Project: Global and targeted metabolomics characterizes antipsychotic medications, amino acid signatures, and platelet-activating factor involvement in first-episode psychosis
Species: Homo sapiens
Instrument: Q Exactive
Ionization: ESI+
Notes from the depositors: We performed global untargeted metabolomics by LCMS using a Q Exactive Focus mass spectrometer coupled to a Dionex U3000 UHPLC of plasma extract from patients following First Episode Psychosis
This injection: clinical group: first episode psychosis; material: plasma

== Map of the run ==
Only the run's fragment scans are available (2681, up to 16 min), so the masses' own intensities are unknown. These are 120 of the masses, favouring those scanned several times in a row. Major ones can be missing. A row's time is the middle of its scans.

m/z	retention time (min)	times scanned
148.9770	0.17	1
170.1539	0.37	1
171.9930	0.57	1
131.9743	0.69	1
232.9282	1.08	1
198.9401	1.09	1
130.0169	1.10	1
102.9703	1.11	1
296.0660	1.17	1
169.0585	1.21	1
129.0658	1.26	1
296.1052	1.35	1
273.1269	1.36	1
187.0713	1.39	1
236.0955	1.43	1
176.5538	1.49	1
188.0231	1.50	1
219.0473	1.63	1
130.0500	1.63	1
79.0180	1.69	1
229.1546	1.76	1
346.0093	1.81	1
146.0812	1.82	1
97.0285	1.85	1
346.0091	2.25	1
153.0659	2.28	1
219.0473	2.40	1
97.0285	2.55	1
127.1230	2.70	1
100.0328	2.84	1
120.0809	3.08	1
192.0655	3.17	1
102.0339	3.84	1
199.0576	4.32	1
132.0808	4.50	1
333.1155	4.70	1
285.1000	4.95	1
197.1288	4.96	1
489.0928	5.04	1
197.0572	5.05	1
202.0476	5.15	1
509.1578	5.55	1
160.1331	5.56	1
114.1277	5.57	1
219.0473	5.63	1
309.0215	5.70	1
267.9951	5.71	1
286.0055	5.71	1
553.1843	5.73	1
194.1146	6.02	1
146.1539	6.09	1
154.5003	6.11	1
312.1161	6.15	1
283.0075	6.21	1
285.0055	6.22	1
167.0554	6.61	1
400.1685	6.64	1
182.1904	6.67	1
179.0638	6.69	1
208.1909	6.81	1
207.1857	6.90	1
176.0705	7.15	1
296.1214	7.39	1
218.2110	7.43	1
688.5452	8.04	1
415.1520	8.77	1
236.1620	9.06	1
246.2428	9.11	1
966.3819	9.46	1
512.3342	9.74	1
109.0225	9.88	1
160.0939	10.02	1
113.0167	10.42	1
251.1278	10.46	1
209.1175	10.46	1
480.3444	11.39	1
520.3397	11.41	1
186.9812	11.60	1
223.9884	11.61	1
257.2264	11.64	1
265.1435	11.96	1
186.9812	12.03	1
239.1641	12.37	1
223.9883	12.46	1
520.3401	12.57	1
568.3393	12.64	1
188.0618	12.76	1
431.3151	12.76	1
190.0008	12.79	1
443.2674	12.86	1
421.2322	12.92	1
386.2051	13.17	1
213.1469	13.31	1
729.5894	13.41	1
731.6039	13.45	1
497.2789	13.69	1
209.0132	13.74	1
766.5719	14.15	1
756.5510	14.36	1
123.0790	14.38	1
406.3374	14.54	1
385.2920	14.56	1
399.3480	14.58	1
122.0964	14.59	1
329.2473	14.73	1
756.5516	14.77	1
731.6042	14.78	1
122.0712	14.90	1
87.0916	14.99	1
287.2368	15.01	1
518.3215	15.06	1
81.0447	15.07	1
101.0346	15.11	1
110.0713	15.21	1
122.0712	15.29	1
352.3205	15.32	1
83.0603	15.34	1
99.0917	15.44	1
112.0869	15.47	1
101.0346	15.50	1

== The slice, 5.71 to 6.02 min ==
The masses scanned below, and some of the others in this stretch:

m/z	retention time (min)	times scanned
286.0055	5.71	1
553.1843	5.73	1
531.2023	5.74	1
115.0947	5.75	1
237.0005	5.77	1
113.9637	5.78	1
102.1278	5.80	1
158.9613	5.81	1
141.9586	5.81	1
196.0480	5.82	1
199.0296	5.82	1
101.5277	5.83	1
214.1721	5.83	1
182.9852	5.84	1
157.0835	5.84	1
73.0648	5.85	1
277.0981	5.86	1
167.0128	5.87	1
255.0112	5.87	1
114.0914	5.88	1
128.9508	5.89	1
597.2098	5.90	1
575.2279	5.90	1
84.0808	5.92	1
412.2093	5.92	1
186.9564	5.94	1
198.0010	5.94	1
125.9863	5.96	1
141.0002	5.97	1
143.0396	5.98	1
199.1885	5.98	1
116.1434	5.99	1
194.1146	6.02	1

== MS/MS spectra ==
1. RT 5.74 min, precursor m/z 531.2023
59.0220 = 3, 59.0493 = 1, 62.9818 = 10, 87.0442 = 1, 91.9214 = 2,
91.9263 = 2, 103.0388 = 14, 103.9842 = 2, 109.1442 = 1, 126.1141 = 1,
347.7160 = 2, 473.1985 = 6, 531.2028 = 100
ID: Fragments with one fitting formula: 103.0388 C4H7O3+, 87.0442 C4H7O2+, 59.0493 C3H7O+.

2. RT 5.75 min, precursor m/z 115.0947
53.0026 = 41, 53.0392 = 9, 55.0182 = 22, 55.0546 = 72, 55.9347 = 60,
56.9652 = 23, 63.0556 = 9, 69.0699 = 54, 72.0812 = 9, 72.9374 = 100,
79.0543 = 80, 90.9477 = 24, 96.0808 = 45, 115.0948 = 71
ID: Ion formula C6H12NO+; adduct and structure open. What was isolated is the M+1 isotope of that ion.

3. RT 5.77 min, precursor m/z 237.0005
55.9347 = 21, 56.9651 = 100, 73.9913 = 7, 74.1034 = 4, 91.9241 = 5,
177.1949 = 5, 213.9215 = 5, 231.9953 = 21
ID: Reads as inorganic or metal-containing ion.

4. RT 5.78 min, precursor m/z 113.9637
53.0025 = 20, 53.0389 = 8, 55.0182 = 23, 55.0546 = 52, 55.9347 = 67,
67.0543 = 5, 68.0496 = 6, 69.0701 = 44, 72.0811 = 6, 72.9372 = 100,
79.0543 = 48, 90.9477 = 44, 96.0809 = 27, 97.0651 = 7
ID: Reads as iron adduct ion (FeC2H4NO+).

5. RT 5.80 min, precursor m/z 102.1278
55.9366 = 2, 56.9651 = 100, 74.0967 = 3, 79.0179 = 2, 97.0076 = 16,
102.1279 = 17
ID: Ion formula C6H16N+; adduct and structure open. A better scan would help confirm this. Much of the strong signal is not assigned to this ion.

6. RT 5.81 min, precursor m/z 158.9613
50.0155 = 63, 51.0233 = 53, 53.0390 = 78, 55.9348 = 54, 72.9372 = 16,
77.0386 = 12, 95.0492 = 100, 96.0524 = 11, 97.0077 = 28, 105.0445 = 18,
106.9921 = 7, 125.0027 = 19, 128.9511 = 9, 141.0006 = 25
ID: Unknown.

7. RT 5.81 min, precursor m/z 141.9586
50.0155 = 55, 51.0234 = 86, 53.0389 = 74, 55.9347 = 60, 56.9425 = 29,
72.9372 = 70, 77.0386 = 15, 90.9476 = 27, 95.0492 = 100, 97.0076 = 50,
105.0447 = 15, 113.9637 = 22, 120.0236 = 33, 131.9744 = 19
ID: Reads as iron adduct ion (FeC3H4NO2+).

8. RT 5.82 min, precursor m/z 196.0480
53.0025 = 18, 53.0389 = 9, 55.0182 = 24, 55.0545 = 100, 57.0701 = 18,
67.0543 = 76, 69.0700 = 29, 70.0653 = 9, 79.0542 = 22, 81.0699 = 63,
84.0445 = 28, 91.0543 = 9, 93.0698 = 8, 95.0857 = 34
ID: Fragments with one fitting formula: 91.0543 C7H7+, 84.0445 C4H6NO+, 55.0182 C3H3O+, 53.0389 C4H5+. Often a marker: 84.0445 (glutamate or glutamine fragment); isomers are possible.

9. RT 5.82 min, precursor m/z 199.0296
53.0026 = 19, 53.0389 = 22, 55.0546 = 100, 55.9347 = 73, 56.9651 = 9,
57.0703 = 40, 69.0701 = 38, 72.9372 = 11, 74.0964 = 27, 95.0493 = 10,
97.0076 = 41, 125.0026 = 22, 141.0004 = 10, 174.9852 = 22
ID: No annotation.

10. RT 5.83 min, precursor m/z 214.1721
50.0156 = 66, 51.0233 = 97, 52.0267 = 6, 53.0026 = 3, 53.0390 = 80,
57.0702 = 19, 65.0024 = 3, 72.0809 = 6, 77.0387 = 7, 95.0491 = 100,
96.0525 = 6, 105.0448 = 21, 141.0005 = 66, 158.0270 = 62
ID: No confident match or formula.

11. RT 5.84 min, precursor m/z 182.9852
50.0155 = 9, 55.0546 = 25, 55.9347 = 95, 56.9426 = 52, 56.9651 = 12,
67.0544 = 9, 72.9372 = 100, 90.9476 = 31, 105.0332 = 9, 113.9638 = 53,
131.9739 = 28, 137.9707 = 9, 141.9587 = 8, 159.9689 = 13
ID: Reads as inorganic or metal-containing ion.

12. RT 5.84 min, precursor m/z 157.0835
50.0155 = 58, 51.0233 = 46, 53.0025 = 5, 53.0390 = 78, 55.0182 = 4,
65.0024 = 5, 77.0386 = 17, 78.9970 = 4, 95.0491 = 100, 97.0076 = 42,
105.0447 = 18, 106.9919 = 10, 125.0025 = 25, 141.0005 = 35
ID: Tentative composition C6H14NaO3+. The call may need more than this one scan.

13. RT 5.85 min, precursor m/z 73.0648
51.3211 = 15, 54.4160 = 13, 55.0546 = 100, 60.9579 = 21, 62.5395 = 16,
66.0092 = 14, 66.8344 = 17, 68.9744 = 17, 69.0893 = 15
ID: C4H9O+; most likely C4H8O as [M+H]+. No structure assigned.

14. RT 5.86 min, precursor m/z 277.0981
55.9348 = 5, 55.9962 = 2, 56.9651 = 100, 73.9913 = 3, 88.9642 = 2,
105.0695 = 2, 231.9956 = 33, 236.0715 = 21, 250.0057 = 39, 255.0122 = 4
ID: Reads as calcium adduct ion (CaC14H18N2Na+).

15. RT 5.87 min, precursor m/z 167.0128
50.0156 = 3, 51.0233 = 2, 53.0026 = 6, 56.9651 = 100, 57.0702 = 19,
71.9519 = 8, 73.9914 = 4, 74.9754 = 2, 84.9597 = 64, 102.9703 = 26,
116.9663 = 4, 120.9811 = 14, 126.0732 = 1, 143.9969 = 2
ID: Reads as inorganic or metal-containing ion.

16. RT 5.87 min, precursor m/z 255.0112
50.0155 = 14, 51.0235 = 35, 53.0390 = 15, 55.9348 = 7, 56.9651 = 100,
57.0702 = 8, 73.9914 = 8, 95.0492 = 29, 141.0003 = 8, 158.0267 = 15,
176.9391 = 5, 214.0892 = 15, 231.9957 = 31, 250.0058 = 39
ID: Fragments with one fitting formula: 53.0390 C4H5+, 51.0235 C4H3+.

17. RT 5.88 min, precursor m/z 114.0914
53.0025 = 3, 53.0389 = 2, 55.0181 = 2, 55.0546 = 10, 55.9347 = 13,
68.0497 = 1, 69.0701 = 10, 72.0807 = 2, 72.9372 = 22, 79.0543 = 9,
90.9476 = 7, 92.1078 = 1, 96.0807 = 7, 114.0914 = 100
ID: Ion formula C6H12NO+; adduct and structure open.

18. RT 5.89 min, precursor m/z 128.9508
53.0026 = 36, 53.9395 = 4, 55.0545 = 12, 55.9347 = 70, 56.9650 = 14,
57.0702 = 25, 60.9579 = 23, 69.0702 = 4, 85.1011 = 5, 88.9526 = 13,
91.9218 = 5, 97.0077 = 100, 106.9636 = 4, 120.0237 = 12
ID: Reads as iron adduct ion (FeC2H3NO2+).

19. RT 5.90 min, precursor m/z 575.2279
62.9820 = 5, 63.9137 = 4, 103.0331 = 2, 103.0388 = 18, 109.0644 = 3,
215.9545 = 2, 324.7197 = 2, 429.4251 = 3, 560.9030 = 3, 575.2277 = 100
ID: Fragments with one fitting formula: 103.0388 C4H7O3+. Formula candidates: C33H35O9+ 0.21.

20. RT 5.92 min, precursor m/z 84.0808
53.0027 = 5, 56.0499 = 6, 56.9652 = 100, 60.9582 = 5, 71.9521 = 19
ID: Ion formula C5H10N+; adduct and structure open. A better scan would help confirm this. Much of the strong signal is not assigned to this ion.

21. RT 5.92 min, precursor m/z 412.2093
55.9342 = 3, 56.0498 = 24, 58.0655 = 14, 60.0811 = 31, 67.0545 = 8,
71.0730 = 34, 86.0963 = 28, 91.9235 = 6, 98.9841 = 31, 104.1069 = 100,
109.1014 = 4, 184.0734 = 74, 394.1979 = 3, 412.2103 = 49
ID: A weak lead: LPC 9:1;O, C17H34NO8P, [M+H]+.
Fragment ions:
- m/z 56.0498 C3H6N+
- m/z 58.0655 C3H8N+
- m/z 60.0811 C3H10N+
- m/z 67.0545 C5H7+
- m/z 86.0963 C5H12N+
- m/z 98.9841 H4O4P+
- m/z 104.1069 C5H14NO+
- m/z 109.1014 C8H13+
- m/z 184.0734 C5H15NO4P+
- m/z 412.2103 C17H35NO8P+ precursor

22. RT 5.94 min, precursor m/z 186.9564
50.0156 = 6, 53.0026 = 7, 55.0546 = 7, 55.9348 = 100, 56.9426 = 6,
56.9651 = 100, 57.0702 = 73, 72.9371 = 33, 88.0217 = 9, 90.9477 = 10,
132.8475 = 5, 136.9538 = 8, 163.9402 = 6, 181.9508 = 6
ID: Reads as inorganic or metal-containing ion.

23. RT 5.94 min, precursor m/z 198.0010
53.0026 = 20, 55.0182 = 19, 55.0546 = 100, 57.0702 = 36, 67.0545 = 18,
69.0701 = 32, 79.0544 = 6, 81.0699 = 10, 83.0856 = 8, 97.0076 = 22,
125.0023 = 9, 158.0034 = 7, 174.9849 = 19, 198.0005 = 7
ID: Unknown.

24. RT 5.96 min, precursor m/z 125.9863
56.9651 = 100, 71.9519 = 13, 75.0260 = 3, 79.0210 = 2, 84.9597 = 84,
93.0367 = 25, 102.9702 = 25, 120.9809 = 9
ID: Reads as inorganic or metal-containing ion.

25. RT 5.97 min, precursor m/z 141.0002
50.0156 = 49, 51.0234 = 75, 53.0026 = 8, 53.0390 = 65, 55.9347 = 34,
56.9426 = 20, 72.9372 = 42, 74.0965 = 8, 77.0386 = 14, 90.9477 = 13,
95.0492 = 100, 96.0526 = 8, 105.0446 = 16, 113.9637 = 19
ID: Ion formula C6H5O2S+; adduct and structure open. Much of the strong signal is not assigned to this ion.

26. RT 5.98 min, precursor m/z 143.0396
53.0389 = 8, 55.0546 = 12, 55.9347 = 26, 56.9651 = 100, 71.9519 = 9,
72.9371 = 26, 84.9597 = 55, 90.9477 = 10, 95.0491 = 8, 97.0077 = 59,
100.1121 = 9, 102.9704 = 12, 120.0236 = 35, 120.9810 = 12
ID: Fragments with one fitting formula: 95.0491 C6H7O+.

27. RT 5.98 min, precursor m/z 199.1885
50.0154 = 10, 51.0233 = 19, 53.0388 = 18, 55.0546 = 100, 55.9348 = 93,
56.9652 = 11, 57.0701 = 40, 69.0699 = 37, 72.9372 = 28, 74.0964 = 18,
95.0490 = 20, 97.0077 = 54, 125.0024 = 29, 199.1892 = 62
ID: Fragments with one fitting formula: 74.0964 C4H12N+.

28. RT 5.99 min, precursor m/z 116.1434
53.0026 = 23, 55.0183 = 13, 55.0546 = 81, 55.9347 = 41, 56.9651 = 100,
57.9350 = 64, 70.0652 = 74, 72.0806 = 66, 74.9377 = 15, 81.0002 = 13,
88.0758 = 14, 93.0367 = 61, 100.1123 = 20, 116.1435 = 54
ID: Fragments with one fitting formula: 100.1123 C6H14N+, 72.0806 C4H10N+.

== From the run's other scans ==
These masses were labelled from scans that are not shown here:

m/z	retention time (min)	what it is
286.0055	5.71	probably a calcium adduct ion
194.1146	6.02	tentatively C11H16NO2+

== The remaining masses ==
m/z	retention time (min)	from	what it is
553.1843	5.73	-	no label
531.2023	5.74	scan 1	no label
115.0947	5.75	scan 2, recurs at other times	perhaps an isotope peak of C6H12NO+ (perhaps background, or a peak's tail)
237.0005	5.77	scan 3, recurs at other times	probably an inorganic or metal-containing ion (perhaps background, or a peak's tail)
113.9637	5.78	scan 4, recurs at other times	probably an iron adduct ion (perhaps background, or a peak's tail)
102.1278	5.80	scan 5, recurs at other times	probably C6H16N+ (the spectrum may be mixed) (perhaps background, or a peak's tail)
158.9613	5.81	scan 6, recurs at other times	no label (perhaps background, or a peak's tail)
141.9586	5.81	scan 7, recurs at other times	probably an iron adduct ion (perhaps background, or a peak's tail)
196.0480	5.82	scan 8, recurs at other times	no label (perhaps background, or a peak's tail)
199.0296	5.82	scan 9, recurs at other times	no label (perhaps background, or a peak's tail)
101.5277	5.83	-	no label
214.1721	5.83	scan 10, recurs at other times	no label (perhaps background, or a peak's tail)
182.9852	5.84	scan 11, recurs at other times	probably an inorganic or metal-containing ion (perhaps background, or a peak's tail)
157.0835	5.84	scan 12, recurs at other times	tentatively C6H14NaO3+ (perhaps background, or a peak's tail)
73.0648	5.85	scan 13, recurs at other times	probably C4H8O [M+H]+ (perhaps background, or a peak's tail)
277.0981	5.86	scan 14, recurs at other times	probably a calcium adduct ion (perhaps background, or a peak's tail)
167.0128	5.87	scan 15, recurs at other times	probably an inorganic or metal-containing ion (perhaps background, or a peak's tail)
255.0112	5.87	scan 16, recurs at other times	no label (perhaps background, or a peak's tail)
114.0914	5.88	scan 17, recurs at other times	probably C6H12NO+ (perhaps background, or a peak's tail)
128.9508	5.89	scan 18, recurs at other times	probably an iron adduct ion (perhaps background, or a peak's tail)
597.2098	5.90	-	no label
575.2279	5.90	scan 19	no label
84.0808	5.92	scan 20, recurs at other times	probably C5H10N+ (the spectrum may be mixed) (perhaps background, or a peak's tail)
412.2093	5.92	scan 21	tentatively LPC 9:1;O, C17H34NO8P [M+H]+
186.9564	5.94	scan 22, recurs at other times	probably an inorganic or metal-containing ion (perhaps background, or a peak's tail)
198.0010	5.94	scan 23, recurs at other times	no label (perhaps background, or a peak's tail)
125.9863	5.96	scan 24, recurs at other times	probably an inorganic or metal-containing ion (perhaps background, or a peak's tail)
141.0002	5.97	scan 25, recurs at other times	probably C6H5O2S+ (the spectrum may be mixed) (perhaps background, or a peak's tail)
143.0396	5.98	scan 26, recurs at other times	no label (perhaps background, or a peak's tail)
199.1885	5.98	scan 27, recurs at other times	no label (perhaps background, or a peak's tail)
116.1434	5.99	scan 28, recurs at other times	no label (perhaps background, or a peak's tail)